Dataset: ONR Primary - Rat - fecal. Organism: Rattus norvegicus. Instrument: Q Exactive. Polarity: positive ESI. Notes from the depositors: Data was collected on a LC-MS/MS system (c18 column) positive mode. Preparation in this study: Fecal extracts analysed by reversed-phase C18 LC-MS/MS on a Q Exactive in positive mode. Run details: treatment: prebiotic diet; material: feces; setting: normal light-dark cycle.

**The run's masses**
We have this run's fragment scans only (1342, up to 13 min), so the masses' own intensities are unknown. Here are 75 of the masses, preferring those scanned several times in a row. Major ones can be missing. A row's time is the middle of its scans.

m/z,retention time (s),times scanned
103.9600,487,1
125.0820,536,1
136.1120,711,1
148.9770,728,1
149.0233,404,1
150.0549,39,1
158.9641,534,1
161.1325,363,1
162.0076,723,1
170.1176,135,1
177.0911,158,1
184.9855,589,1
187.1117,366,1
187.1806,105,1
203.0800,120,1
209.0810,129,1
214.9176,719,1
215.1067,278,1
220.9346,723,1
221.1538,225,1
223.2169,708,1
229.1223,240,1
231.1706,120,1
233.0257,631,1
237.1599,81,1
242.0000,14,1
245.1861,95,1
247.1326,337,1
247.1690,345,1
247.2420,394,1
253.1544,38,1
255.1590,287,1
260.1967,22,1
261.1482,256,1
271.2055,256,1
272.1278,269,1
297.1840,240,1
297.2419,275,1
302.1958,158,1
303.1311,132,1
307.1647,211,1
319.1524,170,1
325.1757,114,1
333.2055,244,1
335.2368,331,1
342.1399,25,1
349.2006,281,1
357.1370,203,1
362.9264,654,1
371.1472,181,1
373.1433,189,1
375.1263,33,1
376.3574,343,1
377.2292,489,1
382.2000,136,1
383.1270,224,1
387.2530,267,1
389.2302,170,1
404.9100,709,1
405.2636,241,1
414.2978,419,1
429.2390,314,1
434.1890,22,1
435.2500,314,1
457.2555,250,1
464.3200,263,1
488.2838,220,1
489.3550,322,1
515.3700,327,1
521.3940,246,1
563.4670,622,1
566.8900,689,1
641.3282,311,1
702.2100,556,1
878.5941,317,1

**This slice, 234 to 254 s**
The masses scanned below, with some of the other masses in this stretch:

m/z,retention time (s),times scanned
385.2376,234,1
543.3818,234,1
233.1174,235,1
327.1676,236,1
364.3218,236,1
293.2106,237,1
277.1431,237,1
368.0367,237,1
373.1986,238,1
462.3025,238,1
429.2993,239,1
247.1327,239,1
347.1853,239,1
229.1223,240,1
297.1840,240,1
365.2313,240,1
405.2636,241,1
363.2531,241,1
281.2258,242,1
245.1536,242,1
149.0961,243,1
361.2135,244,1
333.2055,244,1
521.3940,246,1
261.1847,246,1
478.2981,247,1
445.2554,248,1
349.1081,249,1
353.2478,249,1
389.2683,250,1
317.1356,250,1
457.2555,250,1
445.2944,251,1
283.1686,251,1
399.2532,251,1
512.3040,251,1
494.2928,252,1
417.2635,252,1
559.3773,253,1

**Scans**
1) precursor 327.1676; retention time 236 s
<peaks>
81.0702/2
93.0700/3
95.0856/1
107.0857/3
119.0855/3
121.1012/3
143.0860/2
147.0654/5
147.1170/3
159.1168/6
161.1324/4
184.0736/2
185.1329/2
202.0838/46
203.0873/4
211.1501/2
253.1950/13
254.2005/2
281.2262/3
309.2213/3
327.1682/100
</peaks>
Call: Low-mass fragments fit 161.1324 C12H17+, 159.1168 C12H15+, 147.1170 C11H15+, 147.0654 C6H11O4+, 143.0860 C11H11+, 121.1012 C9H13+, 119.0855 C9H11+, 107.0857 C8H11+, 93.0700 C7H9+. No confident formula. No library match.

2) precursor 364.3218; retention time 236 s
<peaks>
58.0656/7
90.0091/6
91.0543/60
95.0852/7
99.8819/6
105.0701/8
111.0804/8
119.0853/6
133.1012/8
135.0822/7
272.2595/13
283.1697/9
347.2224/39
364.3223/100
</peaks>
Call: Tentatively benzoxonium chloride, CCCCCCCCCCCC[N+](CCO)(CCO)Cc1ccccc1 or a related isomer (C23H42NO2, [M]+).
Peaks:
58.0656: C3H8N+
91.0543: C7H7+
95.0852: C7H11+
105.0701: C8H9+
111.0804: C7H11O+
119.0853: C9H11+
133.1012: C10H13+
272.2595: C16H34NO2+ loss of C7H8
364.3223: C23H42NO2+ (precursor)

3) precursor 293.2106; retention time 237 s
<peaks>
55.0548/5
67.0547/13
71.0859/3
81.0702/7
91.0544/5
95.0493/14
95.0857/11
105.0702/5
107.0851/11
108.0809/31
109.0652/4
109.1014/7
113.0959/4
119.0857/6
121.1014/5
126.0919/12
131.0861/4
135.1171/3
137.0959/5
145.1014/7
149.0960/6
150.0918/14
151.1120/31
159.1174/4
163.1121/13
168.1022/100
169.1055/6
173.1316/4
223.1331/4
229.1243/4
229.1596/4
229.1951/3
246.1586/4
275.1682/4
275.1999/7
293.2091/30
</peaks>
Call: The ion is C18H29O3+. Some main peaks are unassigned, so the spectrum may be mixed.

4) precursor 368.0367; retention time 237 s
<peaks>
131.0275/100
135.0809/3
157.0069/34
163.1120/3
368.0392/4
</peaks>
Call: [M+H]+ of C14H13N3O5S2, probably 5'-hydroxymethyl-5'-desmethylmeloxicam, CN1C(C(=O)Nc2ncc(CO)s2)=C(O)c2ccccc2S1(=O)=O. Likely class: Benzothiazines.
Peaks:
131.0275: C4H7N2OS+ (*Nc1ncc(CO)s1)
157.0069: C5H5N2O2S+ (*C(=O)Nc1ncc(CO)s1)
368.0392: C14H14N3O5S2+ (precursor)
Candidates for C14H13N3O5S2 [M+H]+, with the chance of each:
5'-hydroxymethyl-5'-desmethylmeloxicam, CN1C(C(=O)Nc2ncc(CO)s2)=C(O)c2ccccc2S1(=O)=O 0.70
Cc1cnc(N(O)C(=O)C2=C(O)c3ccccc3S(=O)(=O)N2C)s1 0.04
not listed 0.26

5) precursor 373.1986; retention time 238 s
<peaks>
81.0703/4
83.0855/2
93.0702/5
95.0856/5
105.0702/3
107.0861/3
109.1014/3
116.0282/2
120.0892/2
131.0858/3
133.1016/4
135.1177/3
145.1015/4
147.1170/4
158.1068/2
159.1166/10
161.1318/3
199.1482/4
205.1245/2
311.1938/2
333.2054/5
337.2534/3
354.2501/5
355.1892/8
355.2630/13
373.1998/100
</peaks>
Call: Likely formula C20H30O5 ([M+Na]+, ion C20H30NaO5+).
Peaks:
81.0703: C6H9+
83.0855: C6H11+
93.0702: C7H9+
95.0856: C7H11+
105.0702: C8H9+
107.0861: C8H11+
109.1014: C8H13+
131.0858: C10H11+
133.1016: C10H13+
135.1177: C10H15+
145.1015: C11H13+
147.1170: C11H15+
159.1166: C12H15+
161.1318: C12H17+
199.1482: C15H19+
333.2054: C20H29O4+ loss of HNaO
355.1892: C20H28NaO4+ loss of H2O
373.1998: C20H30NaO5+ (precursor)

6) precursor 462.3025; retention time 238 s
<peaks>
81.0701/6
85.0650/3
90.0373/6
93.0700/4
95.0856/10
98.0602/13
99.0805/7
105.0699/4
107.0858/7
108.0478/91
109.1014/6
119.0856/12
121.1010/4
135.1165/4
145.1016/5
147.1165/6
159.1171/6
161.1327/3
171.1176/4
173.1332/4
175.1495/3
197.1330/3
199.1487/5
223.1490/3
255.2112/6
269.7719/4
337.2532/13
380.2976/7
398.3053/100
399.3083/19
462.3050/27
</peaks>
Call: Ranked ion formulas (unconfirmed): C27H44NO3S+ 0.76. The first would be C27H43NO3S as [M+H]+. Assuming C27H44NO3S+: fragment formulas: 398.3053 C26H40NO2+, 380.2976 C23H42NOS+, 337.2532 C24H33O+, 255.2112 C19H27+, 199.1487 C15H19+, 173.1332 C13H17+, 159.1171 C12H15+, 147.1165 C11H15+, 145.1016 C11H13+, 121.1010 C9H13+, 119.0856 C9H11+, 109.1014 C8H13+, 108.0478 C3H10NOS+, 107.0858 C8H11+, 105.0699 C8H9+, 99.0805 C6H11O+, 98.0602 C5H8NO+, 95.0856 C7H11+, 93.0700 C7H9+, 90.0373 C3H8NS+, 81.0701 C6H9+. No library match.

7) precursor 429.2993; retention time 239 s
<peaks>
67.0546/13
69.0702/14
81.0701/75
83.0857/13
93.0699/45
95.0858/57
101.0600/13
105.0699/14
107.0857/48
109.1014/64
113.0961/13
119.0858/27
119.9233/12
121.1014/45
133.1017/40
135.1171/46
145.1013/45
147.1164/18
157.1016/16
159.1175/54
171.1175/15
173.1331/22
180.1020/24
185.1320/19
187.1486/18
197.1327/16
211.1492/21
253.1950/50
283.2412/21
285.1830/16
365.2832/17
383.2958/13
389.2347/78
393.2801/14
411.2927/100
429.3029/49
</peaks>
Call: The ion is C27H41O4+.
Peaks:
67.0546: C5H7+
69.0702: C5H9+
81.0701: C6H9+
83.0857: C6H11+
93.0699: C7H9+
95.0858: C7H11+
101.0600: C5H9O2+
105.0699: C8H9+
107.0857: C8H11+
109.1014: C8H13+
113.0961: C7H13O+
119.0858: C9H11+
121.1014: C9H13+
133.1017: C10H13+
135.1171: C10H15+
145.1013: C11H13+
147.1164: C11H15+
157.1016: C12H13+
159.1175: C12H15+
171.1175: C13H15+
173.1331: C13H17+
185.1320: C14H17+
187.1486: C14H19+
197.1327: C15H17+
211.1492: C16H19+
253.1950: C19H25+
283.2412: C21H31+
365.2832: C26H37O+ loss of CH2O2 + H2O
383.2958: C26H39O2+ loss of CH2O2
393.2801: C27H37O2+ loss of 2 H2O
429.3029: C27H41O4+ (precursor)

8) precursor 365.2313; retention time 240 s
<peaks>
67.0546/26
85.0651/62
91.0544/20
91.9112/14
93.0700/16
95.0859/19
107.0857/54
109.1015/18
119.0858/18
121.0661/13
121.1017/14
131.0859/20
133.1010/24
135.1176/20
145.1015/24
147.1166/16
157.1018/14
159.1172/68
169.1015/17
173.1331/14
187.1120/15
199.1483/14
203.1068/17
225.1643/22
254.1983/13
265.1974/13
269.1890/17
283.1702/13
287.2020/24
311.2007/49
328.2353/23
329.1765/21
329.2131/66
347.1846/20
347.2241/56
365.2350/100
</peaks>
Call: Likely formula C21H32O5 ([M+H]+, ion C21H33O5+).
Peaks:
67.0546: C5H7+
85.0651: C5H9O+
91.0544: C7H7+
93.0700: C7H9+
95.0859: C7H11+
107.0857: C8H11+
109.1015: C8H13+
119.0858: C9H11+
121.1017: C9H13+
131.0859: C10H11+
133.1010: C10H13+
135.1176: C10H15+
145.1015: C11H13+
147.1166: C11H15+
157.1018: C12H13+
159.1172: C12H15+
169.1015: C13H13+
173.1331: C13H17+
187.1120: C13H15O+
199.1483: C15H19+
203.1068: C13H15O2+
283.1702: C19H23O2+
287.2020: C19H27O2+ loss of C2H6O3
311.2007: C21H27O2+ loss of 3 H2O
365.2350: C21H33O5+ (precursor)
Candidates for C21H32O5 [M+H]+, with the chance of each:
Tetrahydrocortisone, CC12CCC(O)CC1CCC1C2C(=O)CC2(C)C1CCC2(O)C(=O)CO 0.48
CC(=O)C1CCC2C3CC(=O)C4(O)CC(O)C(O)CC4(C)C3CCC12C 0.12
Tenacigenin B, CC(=O)C1CCC23OC24CCC2CC(O)CCC2(C)C4C(O)C(O)C13C 0.07
3a,11b,21-Trihydroxy-20-oxo-5b-pregnan-18-al, CC12CCC(O)CC1CCC1C2C(O)CC2(C=O)C(C(=O)CO)CCC12 0.06
CC(=O)C1CCC2C3CCC4CC(O)(O)C(O)CC4(C)C3C(=O)CC12C 0.05
not listed 0.22

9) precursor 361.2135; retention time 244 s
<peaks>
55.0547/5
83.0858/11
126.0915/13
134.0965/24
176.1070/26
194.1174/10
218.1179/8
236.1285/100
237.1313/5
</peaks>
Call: Best ion formula, uncertain: C23H30NaO2+. Another ion of the same compound would help confirm this. Some main peaks are unassigned, so the spectrum may be mixed.

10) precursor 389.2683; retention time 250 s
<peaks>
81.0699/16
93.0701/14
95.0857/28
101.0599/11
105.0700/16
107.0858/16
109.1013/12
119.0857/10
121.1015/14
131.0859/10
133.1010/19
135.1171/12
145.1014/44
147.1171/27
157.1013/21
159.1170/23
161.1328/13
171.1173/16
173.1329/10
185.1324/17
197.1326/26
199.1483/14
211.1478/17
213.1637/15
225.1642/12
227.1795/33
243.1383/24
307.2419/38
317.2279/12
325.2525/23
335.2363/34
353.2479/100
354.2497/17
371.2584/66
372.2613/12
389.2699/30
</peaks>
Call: The ion is C24H37O4+. Likely class: Steroids and steroid derivatives.
Peaks:
81.0699: C6H9+
93.0701: C7H9+
95.0857: C7H11+
101.0599: C5H9O2+
105.0700: C8H9+
107.0858: C8H11+
109.1013: C8H13+
119.0857: C9H11+
121.1015: C9H13+
131.0859: C10H11+
133.1010: C10H13+
135.1171: C10H15+
145.1014: C11H13+
147.1171: C11H15+
157.1013: C12H13+
159.1170: C12H15+
161.1328: C12H17+
171.1173: C13H15+
173.1329: C13H17+
185.1324: C14H17+
197.1326: C15H17+
199.1483: C15H19+
211.1478: C16H19+
213.1637: C16H21+
225.1642: C17H21+
227.1795: C17H23+
243.1383: C16H19O2+
307.2419: C23H31+
317.2279: C24H29+
325.2525: C23H33O+ loss of CH2O2 + H2O
335.2363: C24H31O+ loss of 3 H2O
353.2479: C24H33O2+ loss of 2 H2O
371.2584: C24H35O3+ loss of H2O
389.2699: C24H37O4+ (precursor)

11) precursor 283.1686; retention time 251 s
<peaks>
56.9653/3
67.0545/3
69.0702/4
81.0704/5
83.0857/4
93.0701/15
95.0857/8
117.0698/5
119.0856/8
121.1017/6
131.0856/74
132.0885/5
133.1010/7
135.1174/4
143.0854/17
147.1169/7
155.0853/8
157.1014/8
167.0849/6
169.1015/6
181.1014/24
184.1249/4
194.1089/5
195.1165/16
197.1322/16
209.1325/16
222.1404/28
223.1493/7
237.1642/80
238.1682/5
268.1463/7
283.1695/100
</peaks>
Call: The ion is C19H23O2+.
Peaks:
67.0545: C5H7+
69.0702: C5H9+
81.0704: C6H9+
83.0857: C6H11+
93.0701: C7H9+
95.0857: C7H11+
117.0698: C9H9+
119.0856: C9H11+
121.1017: C9H13+
131.0856: C10H11+
133.1010: C10H13+
135.1174: C10H15+
143.0854: C11H11+
147.1169: C11H15+
155.0853: C12H11+
157.1014: C12H13+
167.0849: C13H11+
169.1015: C13H13+
181.1014: C14H13+
195.1165: C15H15+ loss of C4H8O2
197.1322: C15H17+ loss of C4H6O2
209.1325: C16H17+ loss of C3H6O2
222.1404: C17H18+•
223.1493: C17H19+ loss of C2H4O2
237.1642: C18H21+ loss of CH2O2
283.1695: C19H23O2+ (precursor)

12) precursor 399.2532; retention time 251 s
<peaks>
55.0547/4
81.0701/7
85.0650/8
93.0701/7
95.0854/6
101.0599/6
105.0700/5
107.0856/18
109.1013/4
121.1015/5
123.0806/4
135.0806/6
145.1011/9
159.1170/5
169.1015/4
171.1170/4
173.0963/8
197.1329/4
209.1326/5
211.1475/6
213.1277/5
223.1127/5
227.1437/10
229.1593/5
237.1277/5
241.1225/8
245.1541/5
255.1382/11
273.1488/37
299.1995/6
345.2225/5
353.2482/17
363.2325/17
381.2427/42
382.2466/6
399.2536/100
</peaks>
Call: The ion is C25H35O4+. Likely class: Prenol lipids.
Peaks:
55.0547: C4H7+
81.0701: C6H9+
85.0650: C5H9O+
93.0701: C7H9+
95.0854: C7H11+
101.0599: C5H9O2+
105.0700: C8H9+
107.0856: C8H11+
109.1013: C8H13+
121.1015: C9H13+
123.0806: C8H11O+
135.0806: C9H11O+
145.1011: C11H13+
159.1170: C12H15+
169.1015: C13H13+
171.1170: C13H15+
173.0963: C12H13O+
197.1329: C15H17+
209.1326: C16H17+
211.1475: C16H19+
213.1277: C15H17O+
223.1127: C16H15O+
227.1437: C16H19O+
229.1593: C16H21O+
237.1277: C17H17O+
241.1225: C16H17O2+
245.1541: C16H21O2+
255.1382: C17H19O2+
273.1488: C17H21O3+
345.2225: C25H29O+ loss of 3 H2O
353.2482: C24H33O2+ loss of CH2O2
363.2325: C25H31O2+ loss of 2 H2O
381.2427: C25H33O3+ loss of H2O
399.2536: C25H35O4+ (precursor)

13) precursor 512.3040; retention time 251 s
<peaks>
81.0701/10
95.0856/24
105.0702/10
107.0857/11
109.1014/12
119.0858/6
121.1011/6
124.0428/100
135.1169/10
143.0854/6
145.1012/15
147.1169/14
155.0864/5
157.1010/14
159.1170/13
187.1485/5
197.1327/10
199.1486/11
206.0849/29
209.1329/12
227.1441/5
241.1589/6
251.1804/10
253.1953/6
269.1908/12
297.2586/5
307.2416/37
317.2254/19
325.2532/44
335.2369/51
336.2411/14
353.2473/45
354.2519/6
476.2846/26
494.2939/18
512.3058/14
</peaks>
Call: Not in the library, but it fragments like a known compound (CC(C=CC(=O)NCCS(=O)(=O)O)C1CCC2C3C(O)C(O)C4CC(O)CCC4(C)C3CCC12C) offset by -1.9793 = +CH2 -O. Likely C27H45NO6S, observed as [M+H]+. Treat the relationship as a lead only.
Peaks:
124.0428: C3H10NO2S+
143.0854: C11H11+
145.1012: C11H13+
147.1169: C11H15+
157.1010: C12H13+
159.1170: C12H15+
187.1485: C14H19+
197.1327: C15H17+
199.1486: C15H19+
206.0849: C8H16NO3S+
209.1329: C16H17+
227.1441: C16H19O+
241.1589: C17H21O+
251.1804: C19H23+
253.1953: C19H25+
269.1908: C19H25O+
297.2586: C22H33+
317.2254: C24H29+
325.2532: C23H33O+
335.2369: C24H31O+
353.2473: C24H33O2+
476.2846: C27H42NO4S+ loss of 2 H2O
512.3058: C27H46NO6S+ (precursor)

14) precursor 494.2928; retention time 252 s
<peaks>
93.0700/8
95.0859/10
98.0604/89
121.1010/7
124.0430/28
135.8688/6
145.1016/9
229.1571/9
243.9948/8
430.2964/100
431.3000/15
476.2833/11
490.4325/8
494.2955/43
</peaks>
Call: The ion is C27H44NO5S+. Another ion of the same compound would help confirm this.
Peaks:
93.0700: C7H9+
95.0859: C7H11+
98.0604: C5H8NO+
121.1010: C9H13+
124.0430: C3H10NO2S+
145.1016: C11H13+
430.2964: C26H40NO4+ loss of CH4OS
476.2833: C27H42NO4S+ loss of H2O
494.2955: C27H44NO5S+ (precursor)

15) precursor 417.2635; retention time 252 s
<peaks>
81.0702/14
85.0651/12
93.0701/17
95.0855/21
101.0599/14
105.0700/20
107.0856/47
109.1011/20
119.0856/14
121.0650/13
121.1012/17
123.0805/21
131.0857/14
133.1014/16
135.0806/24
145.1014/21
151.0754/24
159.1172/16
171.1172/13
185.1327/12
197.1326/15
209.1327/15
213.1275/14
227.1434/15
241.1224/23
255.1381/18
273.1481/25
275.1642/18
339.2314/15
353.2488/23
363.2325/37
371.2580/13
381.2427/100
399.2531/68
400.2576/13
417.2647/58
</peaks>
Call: The ion is C25H37O5+. Likely class: Prenol lipids.
Peaks:
81.0702: C6H9+
85.0651: C5H9O+
93.0701: C7H9+
95.0855: C7H11+
101.0599: C5H9O2+
105.0700: C8H9+
107.0856: C8H11+
109.1011: C8H13+
119.0856: C9H11+
121.0650: C8H9O+
121.1012: C9H13+
123.0805: C8H11O+
131.0857: C10H11+
133.1014: C10H13+
135.0806: C9H11O+
145.1014: C11H13+
151.0754: C9H11O2+
159.1172: C12H15+
171.1172: C13H15+
185.1327: C14H17+
197.1326: C15H17+
209.1327: C16H17+
213.1275: C15H17O+
227.1434: C16H19O+
241.1224: C16H17O2+
255.1381: C17H19O2+
273.1481: C17H21O3+
275.1642: C17H23O3+
339.2314: C23H31O2+ loss of C2H6O3
353.2488: C24H33O2+ loss of CH2O2 + H2O
363.2325: C25H31O2+ loss of 3 H2O
371.2580: C24H35O3+ loss of CH2O2
381.2427: C25H33O3+ loss of 2 H2O
399.2531: C25H35O4+ loss of H2O
417.2647: C25H37O5+ (precursor)

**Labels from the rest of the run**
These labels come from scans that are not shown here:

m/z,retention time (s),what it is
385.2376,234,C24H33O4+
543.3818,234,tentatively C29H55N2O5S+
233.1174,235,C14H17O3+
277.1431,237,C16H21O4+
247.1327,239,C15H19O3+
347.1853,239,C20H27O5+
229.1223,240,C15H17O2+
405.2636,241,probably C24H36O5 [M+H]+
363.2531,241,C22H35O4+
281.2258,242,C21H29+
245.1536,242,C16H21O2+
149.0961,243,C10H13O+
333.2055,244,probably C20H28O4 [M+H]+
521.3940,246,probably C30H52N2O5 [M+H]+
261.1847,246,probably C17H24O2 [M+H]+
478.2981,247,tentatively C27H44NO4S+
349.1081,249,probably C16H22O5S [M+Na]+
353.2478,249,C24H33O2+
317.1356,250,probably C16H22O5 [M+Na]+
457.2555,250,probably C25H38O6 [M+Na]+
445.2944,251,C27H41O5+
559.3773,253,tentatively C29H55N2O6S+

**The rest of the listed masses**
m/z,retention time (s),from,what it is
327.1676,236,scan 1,unknown
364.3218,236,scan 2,"tentatively benzoxonium chloride or an isomer, C23H42NO2 [M]+, usually a lab contaminant"
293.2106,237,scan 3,probably C18H29O3+ (the spectrum may be mixed)
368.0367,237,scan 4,"likely 5'-hydroxymethyl-5'-desmethylmeloxicam, C14H13N3O5S2 [M+H]+"
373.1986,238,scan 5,probably C20H30O5 [M+Na]+
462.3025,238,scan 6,unknown
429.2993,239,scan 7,C27H41O4+
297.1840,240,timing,probably [M+H-2H2O]+ of the molecule that gives 333.2055 (C20H28O4)
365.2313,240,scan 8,probably C21H32O5 [M+H]+
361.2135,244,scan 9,tentatively C23H30NaO2+ (the spectrum may be mixed)
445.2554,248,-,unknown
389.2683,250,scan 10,C24H37O4+
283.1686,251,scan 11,C19H23O2+
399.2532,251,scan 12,C25H35O4+
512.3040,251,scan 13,probably C27H45NO6S [M+H]+
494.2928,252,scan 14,probably C27H44NO5S+
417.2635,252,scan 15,C25H37O5+

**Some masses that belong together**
- At 244 s, 2 masses probably come from one molecule, C20H28O4: 333.2055 [M+H]+ and 297.1840 [M+H-2H2O]+.